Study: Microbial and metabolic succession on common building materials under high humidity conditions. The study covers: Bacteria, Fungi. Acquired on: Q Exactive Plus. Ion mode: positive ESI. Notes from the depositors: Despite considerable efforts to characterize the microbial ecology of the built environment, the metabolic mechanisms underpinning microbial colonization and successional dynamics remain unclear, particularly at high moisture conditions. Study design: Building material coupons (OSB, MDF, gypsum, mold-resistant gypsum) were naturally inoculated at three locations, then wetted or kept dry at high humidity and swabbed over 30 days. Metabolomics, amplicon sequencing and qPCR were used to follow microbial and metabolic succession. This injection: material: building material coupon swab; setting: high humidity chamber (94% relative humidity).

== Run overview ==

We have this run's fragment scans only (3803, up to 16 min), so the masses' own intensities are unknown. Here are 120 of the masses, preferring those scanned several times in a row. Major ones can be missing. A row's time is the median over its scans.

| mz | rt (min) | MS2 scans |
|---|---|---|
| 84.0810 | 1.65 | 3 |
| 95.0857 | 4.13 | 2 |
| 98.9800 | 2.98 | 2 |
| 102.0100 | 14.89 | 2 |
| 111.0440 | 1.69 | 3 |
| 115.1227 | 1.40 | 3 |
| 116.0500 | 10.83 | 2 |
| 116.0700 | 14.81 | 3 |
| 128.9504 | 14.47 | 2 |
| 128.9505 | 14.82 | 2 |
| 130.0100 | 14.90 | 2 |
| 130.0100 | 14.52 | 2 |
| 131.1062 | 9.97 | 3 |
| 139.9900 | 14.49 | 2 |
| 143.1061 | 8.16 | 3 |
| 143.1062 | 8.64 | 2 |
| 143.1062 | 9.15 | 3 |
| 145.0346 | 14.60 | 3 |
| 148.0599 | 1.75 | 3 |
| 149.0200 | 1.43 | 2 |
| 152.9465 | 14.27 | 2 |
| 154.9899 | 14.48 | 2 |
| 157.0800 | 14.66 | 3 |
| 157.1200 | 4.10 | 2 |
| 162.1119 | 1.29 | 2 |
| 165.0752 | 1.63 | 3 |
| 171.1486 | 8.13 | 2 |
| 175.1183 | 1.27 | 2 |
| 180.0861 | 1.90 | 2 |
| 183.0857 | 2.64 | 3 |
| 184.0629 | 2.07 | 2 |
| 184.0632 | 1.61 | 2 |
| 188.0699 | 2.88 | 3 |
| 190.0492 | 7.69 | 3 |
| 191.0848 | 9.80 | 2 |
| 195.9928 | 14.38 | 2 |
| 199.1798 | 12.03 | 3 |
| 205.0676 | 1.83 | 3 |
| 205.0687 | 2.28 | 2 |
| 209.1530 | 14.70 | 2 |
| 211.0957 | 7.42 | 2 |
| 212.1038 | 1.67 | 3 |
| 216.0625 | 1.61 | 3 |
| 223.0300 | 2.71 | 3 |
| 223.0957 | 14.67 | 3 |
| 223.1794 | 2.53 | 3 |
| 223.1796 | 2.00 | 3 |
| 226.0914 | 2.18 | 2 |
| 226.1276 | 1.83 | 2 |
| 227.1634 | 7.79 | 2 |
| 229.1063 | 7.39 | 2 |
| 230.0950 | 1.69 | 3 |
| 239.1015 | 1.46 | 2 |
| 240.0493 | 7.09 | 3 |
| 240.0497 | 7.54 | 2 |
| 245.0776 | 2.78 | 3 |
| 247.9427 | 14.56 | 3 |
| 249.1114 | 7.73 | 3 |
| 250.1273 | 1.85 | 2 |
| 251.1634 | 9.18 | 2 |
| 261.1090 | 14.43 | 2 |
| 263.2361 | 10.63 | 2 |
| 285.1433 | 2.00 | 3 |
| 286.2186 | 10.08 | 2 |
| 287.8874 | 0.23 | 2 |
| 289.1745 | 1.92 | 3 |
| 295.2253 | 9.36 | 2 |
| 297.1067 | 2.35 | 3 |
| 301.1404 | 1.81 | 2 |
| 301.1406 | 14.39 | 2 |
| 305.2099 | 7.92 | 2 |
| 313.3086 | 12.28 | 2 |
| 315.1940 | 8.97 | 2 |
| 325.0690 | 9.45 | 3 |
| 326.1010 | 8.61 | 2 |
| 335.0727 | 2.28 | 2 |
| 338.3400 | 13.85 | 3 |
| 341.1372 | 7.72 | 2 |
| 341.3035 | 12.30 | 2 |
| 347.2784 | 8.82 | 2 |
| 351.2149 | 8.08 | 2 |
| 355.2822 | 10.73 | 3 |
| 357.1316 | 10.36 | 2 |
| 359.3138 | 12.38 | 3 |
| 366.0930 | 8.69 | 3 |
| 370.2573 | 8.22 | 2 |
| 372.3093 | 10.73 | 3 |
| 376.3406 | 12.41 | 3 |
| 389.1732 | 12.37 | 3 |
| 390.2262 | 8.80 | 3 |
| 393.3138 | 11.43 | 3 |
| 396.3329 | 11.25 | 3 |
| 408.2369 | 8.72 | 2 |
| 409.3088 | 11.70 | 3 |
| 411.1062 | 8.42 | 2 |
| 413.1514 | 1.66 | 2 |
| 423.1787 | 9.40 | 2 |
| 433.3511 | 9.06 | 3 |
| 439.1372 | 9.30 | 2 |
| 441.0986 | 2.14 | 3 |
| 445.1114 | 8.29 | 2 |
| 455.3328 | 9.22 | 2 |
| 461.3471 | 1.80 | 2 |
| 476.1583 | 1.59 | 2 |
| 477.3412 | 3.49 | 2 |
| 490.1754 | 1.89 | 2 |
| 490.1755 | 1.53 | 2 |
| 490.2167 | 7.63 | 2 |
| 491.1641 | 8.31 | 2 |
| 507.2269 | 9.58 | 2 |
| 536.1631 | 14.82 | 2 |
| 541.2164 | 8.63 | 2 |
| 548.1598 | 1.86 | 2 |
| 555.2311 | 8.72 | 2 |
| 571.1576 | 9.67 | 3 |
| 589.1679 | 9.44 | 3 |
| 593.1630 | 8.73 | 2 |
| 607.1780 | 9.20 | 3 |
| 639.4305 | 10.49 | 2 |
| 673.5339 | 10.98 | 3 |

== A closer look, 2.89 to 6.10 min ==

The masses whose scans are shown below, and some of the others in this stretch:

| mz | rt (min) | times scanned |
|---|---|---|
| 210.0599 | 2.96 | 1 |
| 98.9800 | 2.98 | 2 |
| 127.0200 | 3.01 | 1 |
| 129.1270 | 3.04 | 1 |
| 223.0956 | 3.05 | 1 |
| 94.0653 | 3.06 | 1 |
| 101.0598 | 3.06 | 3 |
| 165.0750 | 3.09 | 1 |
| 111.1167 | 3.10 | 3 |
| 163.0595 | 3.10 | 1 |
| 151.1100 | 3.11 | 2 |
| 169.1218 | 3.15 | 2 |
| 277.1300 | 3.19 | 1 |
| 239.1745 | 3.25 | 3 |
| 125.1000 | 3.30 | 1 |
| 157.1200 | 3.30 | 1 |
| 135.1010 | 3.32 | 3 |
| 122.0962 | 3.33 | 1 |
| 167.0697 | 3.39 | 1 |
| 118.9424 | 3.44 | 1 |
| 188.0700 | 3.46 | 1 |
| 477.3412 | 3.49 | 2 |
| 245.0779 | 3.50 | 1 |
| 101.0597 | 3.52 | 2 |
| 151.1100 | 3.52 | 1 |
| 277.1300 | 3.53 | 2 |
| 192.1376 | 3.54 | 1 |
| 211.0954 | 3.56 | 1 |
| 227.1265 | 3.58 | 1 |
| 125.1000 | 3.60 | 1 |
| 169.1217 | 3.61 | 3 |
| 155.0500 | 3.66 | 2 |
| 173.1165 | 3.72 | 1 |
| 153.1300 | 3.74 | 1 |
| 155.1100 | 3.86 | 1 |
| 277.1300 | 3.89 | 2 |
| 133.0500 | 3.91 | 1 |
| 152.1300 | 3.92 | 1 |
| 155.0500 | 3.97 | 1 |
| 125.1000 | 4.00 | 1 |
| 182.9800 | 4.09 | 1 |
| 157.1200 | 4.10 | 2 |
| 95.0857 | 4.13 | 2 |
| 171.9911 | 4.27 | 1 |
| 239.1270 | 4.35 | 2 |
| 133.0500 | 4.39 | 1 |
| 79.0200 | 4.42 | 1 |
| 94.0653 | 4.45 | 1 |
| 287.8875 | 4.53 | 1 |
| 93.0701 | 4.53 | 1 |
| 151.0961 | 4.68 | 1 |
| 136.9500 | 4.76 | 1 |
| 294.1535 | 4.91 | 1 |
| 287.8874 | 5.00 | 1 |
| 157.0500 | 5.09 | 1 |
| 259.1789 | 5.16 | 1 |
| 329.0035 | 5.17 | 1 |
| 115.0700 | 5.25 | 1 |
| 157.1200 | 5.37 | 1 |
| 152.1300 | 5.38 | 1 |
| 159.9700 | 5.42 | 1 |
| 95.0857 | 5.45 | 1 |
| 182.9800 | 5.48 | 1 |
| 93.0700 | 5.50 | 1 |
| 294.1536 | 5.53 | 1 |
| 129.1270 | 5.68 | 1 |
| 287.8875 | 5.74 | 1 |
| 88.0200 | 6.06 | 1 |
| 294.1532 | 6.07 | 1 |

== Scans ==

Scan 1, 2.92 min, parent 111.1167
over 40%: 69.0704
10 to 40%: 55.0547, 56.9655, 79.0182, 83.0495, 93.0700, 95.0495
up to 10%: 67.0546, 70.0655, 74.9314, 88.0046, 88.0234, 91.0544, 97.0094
Ion formula C8H15+; adduct and structure open. Estimated probability 1.00.
Peaks:
  69.0704 = C5H9+ (loss of C3H6)
  67.0546 = C5H7+ (loss of C3H8)
  55.0547 = C4H7+ (loss of C4H8)

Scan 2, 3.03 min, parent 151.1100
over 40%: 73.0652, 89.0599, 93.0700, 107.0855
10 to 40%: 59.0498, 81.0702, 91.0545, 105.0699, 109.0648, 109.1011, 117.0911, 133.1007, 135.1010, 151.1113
Ion formula C10H15O+; adduct and structure open. Estimated probability 0.92.
Peaks:
  151.1113 = precursor
  133.1007 = C10H13+ (loss of H2O)
  109.1011 = C8H13+ (loss of C2H2O)
  109.0648 = C7H9O+ (loss of C3H6)
  107.0855 = C8H11+ (loss of C2H4O)
  105.0699 = C8H9+ (loss of C2H6O)
  93.0700 = C7H9+ (loss of C3H6O)
  91.0545 = C7H7+ (loss of C3H8O)
  81.0702 = C6H9+ (loss of C4H6O)
  73.0652 = C4H9O+ (loss of C6H6)
  59.0498 = C3H7O+ (loss of C7H8)

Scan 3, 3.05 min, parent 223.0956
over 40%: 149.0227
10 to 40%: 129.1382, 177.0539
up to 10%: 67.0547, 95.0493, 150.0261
[M+H]+ of C12H14O4, probably Diethyl phthalate, CCOC(=O)c1ccccc1C(=O)OCC. Estimated probability 0.77. Likely class: Benzene and substituted derivatives.
Chance of each structure for C12H14O4 [M+H]+:
  Diethyl phthalate, CCOC(=O)c1ccccc1C(=O)OCC (77%)
  not listed (23%)
Peaks:
  177.0539 = C10H9O3+ (loss of C2H6O)
  149.0227 = C8H5O3+ (loss of C4H10O)
  95.0493 = C6H7O+
  67.0547 = C5H7+

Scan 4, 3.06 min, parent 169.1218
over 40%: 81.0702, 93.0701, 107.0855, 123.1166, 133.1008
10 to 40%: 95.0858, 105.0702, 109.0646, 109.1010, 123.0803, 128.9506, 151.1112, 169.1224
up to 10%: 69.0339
Likely formula C10H16O2 ([M+H]+, ion C10H17O2+). Estimated probability 0.95.
Peaks:
  169.1224 = precursor
  151.1112 = C10H15O+ (loss of H2O)
  133.1008 = C10H13+ (loss of 2 H2O)
  123.1166 = C9H15+ (loss of CH2O2)
  123.0803 = C8H11O+ (loss of C2H6O)
  109.1010 = C8H13+ (loss of C2H4O2)
  109.0646 = C7H9O+ (loss of C3H8O)
  107.0855 = C8H11+ (loss of C2H6O2)
  105.0702 = C8H9+
  95.0858 = C7H11+ (loss of C3H6O2)
  93.0701 = C7H9+ (loss of C3H8O2)
  81.0702 = C6H9+ (loss of C4H8O2)
  69.0339 = C4H5O+

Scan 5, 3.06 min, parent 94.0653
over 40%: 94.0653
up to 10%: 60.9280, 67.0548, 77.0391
Tentative composition C6H8N+. Possibly formed in the source. Estimated probability 0.81.
Peaks:
  94.0653 = precursor
  77.0391 = C6H5+ (loss of NH3)
  67.0548 = C5H7+ (loss of HCN)

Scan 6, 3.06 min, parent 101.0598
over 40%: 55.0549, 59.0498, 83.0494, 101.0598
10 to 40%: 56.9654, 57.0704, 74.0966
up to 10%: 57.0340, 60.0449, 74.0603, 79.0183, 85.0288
Ion formula C5H9O2+; adduct and structure open. Estimated probability 1.00.
Peaks:
  101.0598 = precursor
  85.0288 = C4H5O2+ (loss of CH4)
  83.0494 = C5H7O+ (loss of H2O)
  59.0498 = C3H7O+ (loss of C2H2O)
  57.0704 = C4H9+ (loss of CO2)
  55.0549 = C4H7+ (loss of CH2O2)

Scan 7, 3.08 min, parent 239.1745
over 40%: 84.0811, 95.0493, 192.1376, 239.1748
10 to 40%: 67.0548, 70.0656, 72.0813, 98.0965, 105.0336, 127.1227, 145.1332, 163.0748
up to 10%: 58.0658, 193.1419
Ion formula C13H23N2O2+; adduct and structure open. Estimated probability 0.99.
Peaks:
  239.1748 = precursor
  192.1376 = C12H18NO+ (loss of CH5NO)
  145.1332 = C7H17N2O+ (loss of C6H6O)
  127.1227 = C7H15N2+
  105.0336 = C7H5O+
  98.0965 = C6H12N+
  95.0493 = C6H7O+
  84.0811 = C5H10N+
  72.0813 = C4H10N+
  70.0656 = C4H8N+
  67.0548 = C5H7+
  58.0658 = C3H8N+

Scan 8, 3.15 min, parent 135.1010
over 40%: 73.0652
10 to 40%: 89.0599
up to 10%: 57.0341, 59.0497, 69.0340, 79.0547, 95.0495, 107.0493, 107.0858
Ion formula C6H15O3+; adduct and structure open. Estimated probability 1.00. Likely class: Organooxygen compounds.
Peaks:
  89.0599 = C4H9O2+ (loss of C2H6O)
  73.0652 = C4H9O+ (loss of C2H6O2)
  69.0340 = C4H5O+

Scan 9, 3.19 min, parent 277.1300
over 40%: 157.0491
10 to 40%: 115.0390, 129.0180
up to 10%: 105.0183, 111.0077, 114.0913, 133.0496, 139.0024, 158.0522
Ion formula C13H22KN2O2+; adduct and structure open. Another ion of the same compound would help confirm this. Estimated probability 0.93.
Peaks:
  114.0913 = C6H12NO+

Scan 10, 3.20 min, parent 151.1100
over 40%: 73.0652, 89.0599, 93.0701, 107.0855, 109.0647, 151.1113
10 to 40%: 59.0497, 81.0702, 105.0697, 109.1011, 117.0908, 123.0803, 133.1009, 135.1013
Ion formula C10H15O+; adduct and structure open. Estimated probability 0.92.
Peaks:
  151.1113 = precursor
  133.1009 = C10H13+ (loss of H2O)
  123.0803 = C8H11O+ (loss of C2H4)
  109.1011 = C8H13+ (loss of C2H2O)
  109.0647 = C7H9O+ (loss of C3H6)
  107.0855 = C8H11+ (loss of C2H4O)
  105.0697 = C8H9+ (loss of C2H6O)
  93.0701 = C7H9+ (loss of C3H6O)
  81.0702 = C6H9+ (loss of C4H6O)
  73.0652 = C4H9O+ (loss of C6H6)
  59.0497 = C3H7O+ (loss of C7H8)

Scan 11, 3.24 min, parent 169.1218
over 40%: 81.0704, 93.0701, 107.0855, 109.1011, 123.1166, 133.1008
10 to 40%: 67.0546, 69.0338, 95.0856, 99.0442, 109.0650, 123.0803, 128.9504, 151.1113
Ion formula C10H17O2+; adduct and structure open. Estimated probability 1.00.
Peaks:
  151.1113 = C10H15O+ (loss of H2O)
  133.1008 = C10H13+ (loss of 2 H2O)
  123.1166 = C9H15+ (loss of CH2O2)
  123.0803 = C8H11O+ (loss of C2H6O)
  109.1011 = C8H13+ (loss of C2H4O2)
  109.0650 = C7H9O+ (loss of C3H8O)
  107.0855 = C8H11+ (loss of C2H6O2)
  99.0442 = C5H7O2+ (loss of C5H10)
  95.0856 = C7H11+ (loss of C3H6O2)
  93.0701 = C7H9+ (loss of C3H8O2)
  81.0704 = C6H9+ (loss of C4H8O2)
  69.0338 = C4H5O+
  67.0546 = C5H7+

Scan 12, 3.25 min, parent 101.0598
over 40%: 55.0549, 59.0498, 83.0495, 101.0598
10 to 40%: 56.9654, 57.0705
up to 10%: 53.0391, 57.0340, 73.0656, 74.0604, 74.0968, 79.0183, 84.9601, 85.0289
Likely formula C5H8O2 ([M+H]+, ion C5H9O2+). Estimated probability 0.99.
Chance of each structure for C5H8O2 [M+H]+:
  Acetylacetone, CC(=O)CC(C)=O (35%)
  4-Oxopentanal, CC(=O)CCC=O (10%)
  Glutaraldehyde, O=CCCCC=O (9%)
  not listed (46%)
Peaks:
  101.0598 = precursor
  85.0289 = C4H5O2+ (loss of CH4)
  83.0495 = C5H7O+ (loss of H2O)
  59.0498 = C3H7O+ (loss of C2H2O)
  57.0705 = C4H9+ (loss of CO2)
  57.0340 = C3H5O+ (loss of C2H4O)
  55.0549 = C4H7+ (loss of CH2O2)
  53.0391 = C4H5+ (loss of CH4O2)

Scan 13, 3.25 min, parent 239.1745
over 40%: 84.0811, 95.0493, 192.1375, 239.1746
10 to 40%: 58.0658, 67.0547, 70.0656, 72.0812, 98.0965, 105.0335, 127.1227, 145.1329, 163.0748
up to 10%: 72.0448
Ion formula C13H23N2O2+; adduct and structure open. Estimated probability 0.99.
Peaks:
  239.1746 = precursor
  192.1375 = C12H18NO+ (loss of CH5NO)
  145.1329 = C7H17N2O+ (loss of C6H6O)
  127.1227 = C7H15N2+
  105.0335 = C7H5O+
  98.0965 = C6H12N+
  95.0493 = C6H7O+
  84.0811 = C5H10N+
  72.0812 = C4H10N+
  72.0448 = C3H6NO+
  70.0656 = C4H8N+
  67.0547 = C5H7+
  58.0658 = C3H8N+

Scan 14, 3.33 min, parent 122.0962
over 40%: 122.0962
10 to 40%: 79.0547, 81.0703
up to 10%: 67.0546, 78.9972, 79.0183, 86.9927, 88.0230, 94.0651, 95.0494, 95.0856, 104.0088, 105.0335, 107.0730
Ion formula C8H12N+; adduct and structure open. Estimated probability 0.93.
Peaks:
  122.0962 = precursor
  107.0730 = C7H9N+•
  95.0856 = C7H11+ (loss of HCN)
  94.0651 = C6H8N+ (loss of C2H4)
  81.0703 = C6H9+ (loss of C2H3N)
  79.0547 = C6H7+ (loss of C2H5N)
  67.0546 = C5H7+ (loss of C3H5N)

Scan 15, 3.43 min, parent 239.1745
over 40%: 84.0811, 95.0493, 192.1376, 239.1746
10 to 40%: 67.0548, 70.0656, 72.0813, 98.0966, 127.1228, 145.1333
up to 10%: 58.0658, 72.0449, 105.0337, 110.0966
Ion formula C13H23N2O2+; adduct and structure open. Estimated probability 0.99.
Peaks:
  239.1746 = precursor
  192.1376 = C12H18NO+ (loss of CH5NO)
  145.1333 = C7H17N2O+ (loss of C6H6O)
  127.1228 = C7H15N2+
  110.0966 = C7H12N+
  105.0337 = C7H5O+
  98.0966 = C6H12N+
  95.0493 = C6H7O+
  84.0811 = C5H10N+
  72.0813 = C4H10N+
  72.0449 = C3H6NO+
  70.0656 = C4H8N+
  67.0548 = C5H7+
  58.0658 = C3H8N+

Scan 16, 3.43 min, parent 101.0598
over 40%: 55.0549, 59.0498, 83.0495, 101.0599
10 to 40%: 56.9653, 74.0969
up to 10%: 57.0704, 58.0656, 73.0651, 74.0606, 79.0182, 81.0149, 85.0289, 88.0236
Ion formula C5H9O2+; adduct and structure open. Estimated probability 1.00.
Peaks:
  101.0599 = precursor
  85.0289 = C4H5O2+ (loss of CH4)
  83.0495 = C5H7O+ (loss of H2O)
  59.0498 = C3H7O+ (loss of C2H2O)
  57.0704 = C4H9+ (loss of CO2)
  55.0549 = C4H7+ (loss of CH2O2)

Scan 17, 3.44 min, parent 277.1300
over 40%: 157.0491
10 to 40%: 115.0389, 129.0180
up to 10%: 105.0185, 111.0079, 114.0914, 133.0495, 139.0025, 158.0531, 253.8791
Ion formula C13H22KN2O2+; adduct and structure open. Another ion of the same compound would help confirm this. Estimated probability 0.94.
Peaks:
  114.0914 = C6H12NO+

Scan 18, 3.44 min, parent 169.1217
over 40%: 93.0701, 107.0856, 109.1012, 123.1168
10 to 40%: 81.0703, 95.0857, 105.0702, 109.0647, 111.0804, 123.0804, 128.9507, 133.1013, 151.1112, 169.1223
Likely formula C10H16O2 ([M+H]+, ion C10H17O2+). Estimated probability 0.95.
Peaks:
  169.1223 = precursor
  151.1112 = C10H15O+ (loss of H2O)
  133.1013 = C10H13+ (loss of 2 H2O)
  123.1168 = C9H15+ (loss of CH2O2)
  123.0804 = C8H11O+ (loss of C2H6O)
  111.0804 = C7H11O+ (loss of C3H6O)
  109.1012 = C8H13+ (loss of C2H4O2)
  109.0647 = C7H9O+ (loss of C3H8O)
  107.0856 = C8H11+ (loss of C2H6O2)
  105.0702 = C8H9+
  95.0857 = C7H11+ (loss of C3H6O2)
  93.0701 = C7H9+ (loss of C3H8O2)
  81.0703 = C6H9+ (loss of C4H8O2)

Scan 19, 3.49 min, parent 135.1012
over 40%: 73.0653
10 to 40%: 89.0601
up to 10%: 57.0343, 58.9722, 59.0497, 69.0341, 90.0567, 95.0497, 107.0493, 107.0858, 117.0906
Ion formula C6H15O3+; adduct and structure open. Estimated probability 1.00. Likely class: Organooxygen compounds.
Peaks:
  89.0601 = C4H9O2+ (loss of C2H6O)
  73.0653 = C4H9O+ (loss of C2H6O2)
  69.0341 = C4H5O+

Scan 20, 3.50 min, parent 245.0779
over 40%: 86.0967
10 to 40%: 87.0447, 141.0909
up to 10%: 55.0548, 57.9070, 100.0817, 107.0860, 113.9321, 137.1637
Low-mass fragments fit 107.0860 C8H11+, 87.0447 C4H7O2+, 86.0967 C5H12N+, 55.0548 C4H7+.

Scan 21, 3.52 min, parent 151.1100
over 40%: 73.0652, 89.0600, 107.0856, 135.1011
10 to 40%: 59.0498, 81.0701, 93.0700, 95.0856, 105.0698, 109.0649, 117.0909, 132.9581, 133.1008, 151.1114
Ion formula C10H15O+; adduct and structure open. Estimated probability 0.92.
Peaks:
  151.1114 = precursor
  133.1008 = C10H13+ (loss of H2O)
  109.0649 = C7H9O+ (loss of C3H6)
  107.0856 = C8H11+ (loss of C2H4O)
  105.0698 = C8H9+ (loss of C2H6O)
  95.0856 = C7H11+ (loss of C3H4O)
  93.0700 = C7H9+ (loss of C3H6O)
  81.0701 = C6H9+ (loss of C4H6O)
  73.0652 = C4H9O+ (loss of C6H6)
  59.0498 = C3H7O+ (loss of C7H8)

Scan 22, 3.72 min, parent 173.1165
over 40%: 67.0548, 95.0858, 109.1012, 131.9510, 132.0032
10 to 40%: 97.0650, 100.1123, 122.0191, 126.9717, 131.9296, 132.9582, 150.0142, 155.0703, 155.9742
Likely formula C9H16O3 ([M+H]+, ion C9H17O3+).

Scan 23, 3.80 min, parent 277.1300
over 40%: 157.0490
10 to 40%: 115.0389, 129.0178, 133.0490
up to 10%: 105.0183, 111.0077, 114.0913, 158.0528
Ion formula C13H22KN2O2+; adduct and structure open. Another ion of the same compound would help confirm this. Estimated probability 0.93.

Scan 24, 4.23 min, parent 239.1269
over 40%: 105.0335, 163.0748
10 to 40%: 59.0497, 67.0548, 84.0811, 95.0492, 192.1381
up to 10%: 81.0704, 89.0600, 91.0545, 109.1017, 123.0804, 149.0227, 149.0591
Low-mass fragments fit 95.0492 C6H7O+, 91.0545 C7H7+, 89.0600 C4H9O2+, 84.0811 C5H10N+, 81.0704 C6H9+, 67.0548 C5H7+, 59.0497 C3H7O+.

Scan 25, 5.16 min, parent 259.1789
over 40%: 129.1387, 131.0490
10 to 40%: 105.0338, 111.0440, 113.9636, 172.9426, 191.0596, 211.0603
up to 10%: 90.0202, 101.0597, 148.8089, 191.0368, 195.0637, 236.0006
Likely formula C16H22N2O ([M+H]+, ion C16H23N2O+). Estimated probability 0.77. Likely class: Cinnamic acids and derivatives.
Chance of each structure for C16H22N2O [M+H]+:
  CC1CN(C(=O)C=Cc2ccccc2)C(C)CN1C (29%)
  not listed (71%)
Peaks:
  131.0490 = C9H7O+
  129.1387 = C7H17N2+
  105.0338 = C7H5O+

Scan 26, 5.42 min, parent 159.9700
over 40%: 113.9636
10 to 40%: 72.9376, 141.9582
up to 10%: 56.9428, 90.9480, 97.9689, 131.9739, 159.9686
Reads as inorganic or metal-containing ion. Estimated probability 0.80.

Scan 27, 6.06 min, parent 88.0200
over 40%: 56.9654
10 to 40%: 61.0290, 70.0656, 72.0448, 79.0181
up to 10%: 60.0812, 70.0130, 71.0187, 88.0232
Unassigned.

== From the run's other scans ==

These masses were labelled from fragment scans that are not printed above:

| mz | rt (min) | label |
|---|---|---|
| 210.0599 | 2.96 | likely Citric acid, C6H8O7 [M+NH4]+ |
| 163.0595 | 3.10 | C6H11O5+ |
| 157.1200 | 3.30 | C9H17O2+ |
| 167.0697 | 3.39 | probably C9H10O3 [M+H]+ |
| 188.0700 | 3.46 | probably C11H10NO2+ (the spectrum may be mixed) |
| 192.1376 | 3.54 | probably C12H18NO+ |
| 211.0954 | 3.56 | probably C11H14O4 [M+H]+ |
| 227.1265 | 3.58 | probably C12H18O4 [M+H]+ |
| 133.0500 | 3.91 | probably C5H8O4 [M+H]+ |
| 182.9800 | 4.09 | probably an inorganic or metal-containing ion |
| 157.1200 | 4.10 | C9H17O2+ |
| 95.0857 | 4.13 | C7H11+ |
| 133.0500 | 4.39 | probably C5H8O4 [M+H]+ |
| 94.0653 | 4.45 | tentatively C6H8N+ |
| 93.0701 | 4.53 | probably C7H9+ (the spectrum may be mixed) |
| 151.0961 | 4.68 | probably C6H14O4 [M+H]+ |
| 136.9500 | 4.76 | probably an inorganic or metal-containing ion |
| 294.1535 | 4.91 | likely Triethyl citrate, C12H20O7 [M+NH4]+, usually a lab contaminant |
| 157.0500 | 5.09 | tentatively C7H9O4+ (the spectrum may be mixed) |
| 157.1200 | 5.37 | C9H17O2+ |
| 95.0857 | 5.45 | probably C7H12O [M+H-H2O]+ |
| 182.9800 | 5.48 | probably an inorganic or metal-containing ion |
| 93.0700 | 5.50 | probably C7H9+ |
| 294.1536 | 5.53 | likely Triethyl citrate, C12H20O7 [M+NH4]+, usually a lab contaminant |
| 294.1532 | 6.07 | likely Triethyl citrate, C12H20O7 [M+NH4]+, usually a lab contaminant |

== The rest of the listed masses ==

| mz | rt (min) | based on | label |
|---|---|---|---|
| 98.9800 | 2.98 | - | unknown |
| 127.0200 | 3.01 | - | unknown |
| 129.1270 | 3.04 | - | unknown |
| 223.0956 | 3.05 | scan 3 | likely Diethyl phthalate, C12H14O4 [M+H]+, usually a lab contaminant |
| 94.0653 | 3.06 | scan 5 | tentatively C6H8N+ |
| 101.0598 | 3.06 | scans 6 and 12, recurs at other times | probably C5H8O2 [M+H]+ (perhaps background, or a peak's tail) |
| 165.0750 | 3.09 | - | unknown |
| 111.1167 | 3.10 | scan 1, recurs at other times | C8H15+ (perhaps background, or a peak's tail) |
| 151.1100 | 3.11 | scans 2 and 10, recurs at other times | C10H15O+ (perhaps background, or a peak's tail) |
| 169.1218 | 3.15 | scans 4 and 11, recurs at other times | probably C10H16O2 [M+H]+ (perhaps background, or a peak's tail) |
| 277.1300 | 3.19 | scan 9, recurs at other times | probably C13H22KN2O2+ (perhaps background, or a peak's tail) |
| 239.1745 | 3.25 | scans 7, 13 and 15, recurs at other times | C13H23N2O2+ (perhaps background, or a peak's tail) |
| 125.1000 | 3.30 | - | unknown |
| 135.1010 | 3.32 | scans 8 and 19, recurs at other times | C6H15O3+ (perhaps background, or a peak's tail) |
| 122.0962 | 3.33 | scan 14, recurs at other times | C8H12N+ (perhaps background, or a peak's tail) |
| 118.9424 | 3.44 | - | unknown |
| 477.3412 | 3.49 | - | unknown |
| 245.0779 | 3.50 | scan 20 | unknown |
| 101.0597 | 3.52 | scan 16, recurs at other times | C5H9O2+ (perhaps background, or a peak's tail) |
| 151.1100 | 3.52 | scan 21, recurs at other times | C10H15O+ (perhaps background, or a peak's tail) |
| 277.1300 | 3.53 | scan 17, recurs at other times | probably C13H22KN2O2+ (perhaps background, or a peak's tail) |
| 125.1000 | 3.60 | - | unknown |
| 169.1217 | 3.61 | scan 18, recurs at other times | probably C10H16O2 [M+H]+ (perhaps background, or a peak's tail) |
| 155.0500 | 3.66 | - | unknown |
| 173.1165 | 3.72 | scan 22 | probably C9H16O3 [M+H]+ |
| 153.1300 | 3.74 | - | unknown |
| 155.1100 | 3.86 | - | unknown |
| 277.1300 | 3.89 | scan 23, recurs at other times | probably C13H22KN2O2+ (perhaps background, or a peak's tail) |
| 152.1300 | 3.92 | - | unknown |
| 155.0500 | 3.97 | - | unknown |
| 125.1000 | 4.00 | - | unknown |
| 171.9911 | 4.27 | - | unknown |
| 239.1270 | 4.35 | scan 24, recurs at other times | unknown (perhaps background, or a peak's tail) |
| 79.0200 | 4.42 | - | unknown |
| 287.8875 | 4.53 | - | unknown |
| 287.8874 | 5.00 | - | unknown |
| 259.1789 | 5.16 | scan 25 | probably C16H22N2O [M+H]+ |
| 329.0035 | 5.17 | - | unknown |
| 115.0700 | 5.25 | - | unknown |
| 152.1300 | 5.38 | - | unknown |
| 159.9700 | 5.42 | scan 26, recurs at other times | probably an inorganic or metal-containing ion (perhaps background, or a peak's tail) |
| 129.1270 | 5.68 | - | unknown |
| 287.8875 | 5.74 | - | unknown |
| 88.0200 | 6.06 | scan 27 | unknown |